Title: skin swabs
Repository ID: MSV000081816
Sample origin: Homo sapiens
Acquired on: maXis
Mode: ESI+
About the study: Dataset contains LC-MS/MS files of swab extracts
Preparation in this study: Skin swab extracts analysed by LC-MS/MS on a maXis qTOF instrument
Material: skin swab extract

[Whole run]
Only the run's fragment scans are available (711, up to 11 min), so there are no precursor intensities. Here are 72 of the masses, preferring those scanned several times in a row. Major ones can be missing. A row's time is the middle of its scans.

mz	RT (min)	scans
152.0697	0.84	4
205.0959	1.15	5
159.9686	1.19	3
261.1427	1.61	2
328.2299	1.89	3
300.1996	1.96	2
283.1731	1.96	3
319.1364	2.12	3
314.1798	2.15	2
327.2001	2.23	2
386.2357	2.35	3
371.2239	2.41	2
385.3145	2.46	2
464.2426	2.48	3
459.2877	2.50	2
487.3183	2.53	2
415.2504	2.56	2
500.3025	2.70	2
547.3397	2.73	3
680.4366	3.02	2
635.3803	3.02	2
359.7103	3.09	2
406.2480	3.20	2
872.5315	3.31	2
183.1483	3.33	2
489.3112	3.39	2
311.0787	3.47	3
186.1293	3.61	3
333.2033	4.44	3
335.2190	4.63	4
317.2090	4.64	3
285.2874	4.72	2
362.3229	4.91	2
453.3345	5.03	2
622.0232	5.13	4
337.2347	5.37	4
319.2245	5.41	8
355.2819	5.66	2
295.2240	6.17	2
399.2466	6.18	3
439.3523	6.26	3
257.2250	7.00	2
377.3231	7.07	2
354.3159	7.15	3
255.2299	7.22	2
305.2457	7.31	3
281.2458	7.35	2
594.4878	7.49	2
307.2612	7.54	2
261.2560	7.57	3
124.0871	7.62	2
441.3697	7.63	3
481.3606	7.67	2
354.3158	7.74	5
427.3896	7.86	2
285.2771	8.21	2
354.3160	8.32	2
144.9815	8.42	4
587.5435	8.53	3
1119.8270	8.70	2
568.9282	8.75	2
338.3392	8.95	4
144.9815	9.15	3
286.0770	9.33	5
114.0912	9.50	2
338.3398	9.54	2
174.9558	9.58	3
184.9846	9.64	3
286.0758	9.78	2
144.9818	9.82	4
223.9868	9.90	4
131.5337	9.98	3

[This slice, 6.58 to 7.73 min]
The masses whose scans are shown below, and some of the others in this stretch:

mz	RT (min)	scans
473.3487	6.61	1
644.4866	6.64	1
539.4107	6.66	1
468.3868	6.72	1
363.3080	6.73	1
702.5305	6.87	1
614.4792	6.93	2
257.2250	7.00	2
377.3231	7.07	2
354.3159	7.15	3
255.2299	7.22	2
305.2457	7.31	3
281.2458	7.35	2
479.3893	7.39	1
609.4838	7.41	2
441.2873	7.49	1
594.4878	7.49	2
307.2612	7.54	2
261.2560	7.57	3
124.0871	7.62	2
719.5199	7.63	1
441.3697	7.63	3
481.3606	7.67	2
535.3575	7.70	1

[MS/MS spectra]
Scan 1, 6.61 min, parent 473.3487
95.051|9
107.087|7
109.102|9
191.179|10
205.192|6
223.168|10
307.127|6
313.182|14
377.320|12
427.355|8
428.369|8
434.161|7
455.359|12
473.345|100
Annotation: Ion formula probably C24H50NaO7+. This ion alone may not settle the call.

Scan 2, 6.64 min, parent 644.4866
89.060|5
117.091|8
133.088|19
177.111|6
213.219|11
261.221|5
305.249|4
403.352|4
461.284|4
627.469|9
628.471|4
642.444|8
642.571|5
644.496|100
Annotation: Ion formula probably C32H70NO11+. This scan alone may not settle the call. (p = 0.70).
Peak assignments: 89.060: C4H9O2+; 117.091: C6H13O2+; 177.111: C8H17O4+; 213.219: C14H29O+; 261.221: C18H29O+; 305.249: C20H33O2+; 627.469: C32H67O11+; 644.496: C32H70NO11+ precursor

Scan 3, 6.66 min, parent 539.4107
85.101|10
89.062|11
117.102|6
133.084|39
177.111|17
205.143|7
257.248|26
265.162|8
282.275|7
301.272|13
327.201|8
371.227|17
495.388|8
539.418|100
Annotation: Ion C28H59O9+, likely [M+H]+ of C28H58O9; structure open. (p = 0.73).
Peak assignments: 85.101: C6H13+; 133.084: C6H13O3+; 177.111: C8H17O4+; 205.143: C10H21O4+; 257.248: C16H33O2+; 265.162: C12H25O6+; 301.272: C18H37O3+; 327.201: C14H31O8+; 371.227: C16H35O9+; 495.388: C26H55O8+; 539.418: C28H59O9+ precursor
Chance of each structure for C28H58O9 [M+H]+: 49% Octaethylene glycol monododecyl ether, CCCCCCCCCCCCOCCOCCOCCOCCOCCOCCOCCOCCO; 3% CC(C)CC(C)CC(CC(C)C)OCCOCCOCCOCCOCCOCCOCCOCCO; 48% something else

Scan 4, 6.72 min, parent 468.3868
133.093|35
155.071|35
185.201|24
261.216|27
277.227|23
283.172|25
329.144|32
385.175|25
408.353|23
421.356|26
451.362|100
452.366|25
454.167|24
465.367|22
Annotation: Ion formula probably C24H54NO7+. This scan alone may not settle the call.

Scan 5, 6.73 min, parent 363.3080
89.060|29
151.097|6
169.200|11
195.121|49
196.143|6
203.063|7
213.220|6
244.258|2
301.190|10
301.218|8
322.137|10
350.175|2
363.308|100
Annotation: [M+H]+ of C20H42O5; a weak lead is 3,6,9,12-Tetraoxatetracosan-1-ol, CCCCCCCCCCCCOCCOCCOCCOCCO or something close to it. (p = 0.53). Likely class: Organooxygen compounds.
Peak assignments: 151.097: C6H15O4+; 195.121: C8H19O5+; 213.220: C14H29O+; 363.308: C20H43O5+ precursor
Chance of each structure for C20H42O5 [M+H]+: 38% 3,6,9,12-Tetraoxatetracosan-1-ol, CCCCCCCCCCCCOCCOCCOCCOCCO; 4% 2-[2-[2-(2-dodecan-5-yloxyethoxy)ethoxy]ethoxy]ethanol, CCCCCCCC(CCCC)OCCOCCOCCOCCO; 4% 2-[2-[2-[2-(3-methylundecoxy)ethoxy]ethoxy]ethoxy]ethanol, CCCCCCCCC(C)CCOCCOCCOCCOCCO; 4% 2-[2-[2-[2-(2-methylundecoxy)ethoxy]ethoxy]ethoxy]ethanol, CCCCCCCCCC(C)COCCOCCOCCOCCO; 4% 2-[2-[2-[2-(4-methylundecoxy)ethoxy]ethoxy]ethoxy]ethanol, CCCCCCCC(C)CCCOCCOCCOCCOCCO; 46% something else

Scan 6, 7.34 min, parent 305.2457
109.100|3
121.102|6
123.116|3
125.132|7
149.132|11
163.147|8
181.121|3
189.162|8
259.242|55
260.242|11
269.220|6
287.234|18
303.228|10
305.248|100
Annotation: Ion formula C20H33O2+; adduct and structure open. (p = 1.00).
Peak assignments: 109.100: C8H13+; 121.102: C9H13+; 123.116: C9H15+; 125.132: C9H17+; 149.132: C11H17+; 163.147: C12H19+; 181.121: C11H17O2+; 189.162: C14H21+; 259.242: C19H31+; 287.234: C20H31O+; 305.248: C20H33O2+ precursor

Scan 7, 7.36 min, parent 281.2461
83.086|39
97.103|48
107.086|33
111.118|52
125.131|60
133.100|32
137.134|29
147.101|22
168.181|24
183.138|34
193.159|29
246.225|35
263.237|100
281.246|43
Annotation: Ion formula C18H33O2+; adduct and structure open. (p = 0.98).
Peak assignments: 83.086: C6H11+; 97.103: C7H13+; 107.086: C8H11+; 111.118: C8H15+; 125.131: C9H17+; 133.100: C10H13+; 137.134: C10H17+; 183.138: C11H19O2+; 193.159: C13H21O+; 263.237: C18H31O+; 281.246: C18H33O2+ precursor

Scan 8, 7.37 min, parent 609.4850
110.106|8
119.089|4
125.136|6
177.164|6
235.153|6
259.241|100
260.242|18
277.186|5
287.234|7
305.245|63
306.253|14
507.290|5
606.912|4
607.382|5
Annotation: Ion formula C40H65O4+; adduct and structure open. (p = 0.95).
Peak assignments: 177.164: C13H21+; 259.241: C19H31+; 287.234: C20H31O+; 305.245: C20H33O2+

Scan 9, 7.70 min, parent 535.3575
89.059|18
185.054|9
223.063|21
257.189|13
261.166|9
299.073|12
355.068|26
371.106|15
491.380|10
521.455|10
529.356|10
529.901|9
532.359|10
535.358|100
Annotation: Low-mass fragments fit 89.059 C4H9O2+. Possible markers: 89.059 (polyethylene glycol unit).

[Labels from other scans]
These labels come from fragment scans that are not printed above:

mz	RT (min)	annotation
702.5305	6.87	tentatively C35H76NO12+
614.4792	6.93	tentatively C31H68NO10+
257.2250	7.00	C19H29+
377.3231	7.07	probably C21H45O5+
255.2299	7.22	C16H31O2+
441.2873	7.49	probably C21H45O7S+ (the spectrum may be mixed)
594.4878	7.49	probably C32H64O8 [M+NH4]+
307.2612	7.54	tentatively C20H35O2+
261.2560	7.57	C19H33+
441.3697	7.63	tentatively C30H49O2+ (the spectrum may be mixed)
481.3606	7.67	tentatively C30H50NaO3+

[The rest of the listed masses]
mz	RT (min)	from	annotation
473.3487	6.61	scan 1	tentatively C24H50NaO7+
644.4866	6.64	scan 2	tentatively C32H70NO11+
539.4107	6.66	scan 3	probably C28H58O9 [M+H]+
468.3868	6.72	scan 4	tentatively C24H54NO7+
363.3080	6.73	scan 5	tentatively 3,6,9,12-Tetraoxatetracosan-1-ol or an isomer, C20H42O5 [M+H]+, usually a lab contaminant
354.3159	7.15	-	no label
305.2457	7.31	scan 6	C20H33O2+
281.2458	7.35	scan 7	C18H33O2+
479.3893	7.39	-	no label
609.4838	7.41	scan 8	C40H65O4+
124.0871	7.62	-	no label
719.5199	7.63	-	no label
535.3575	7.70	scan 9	no label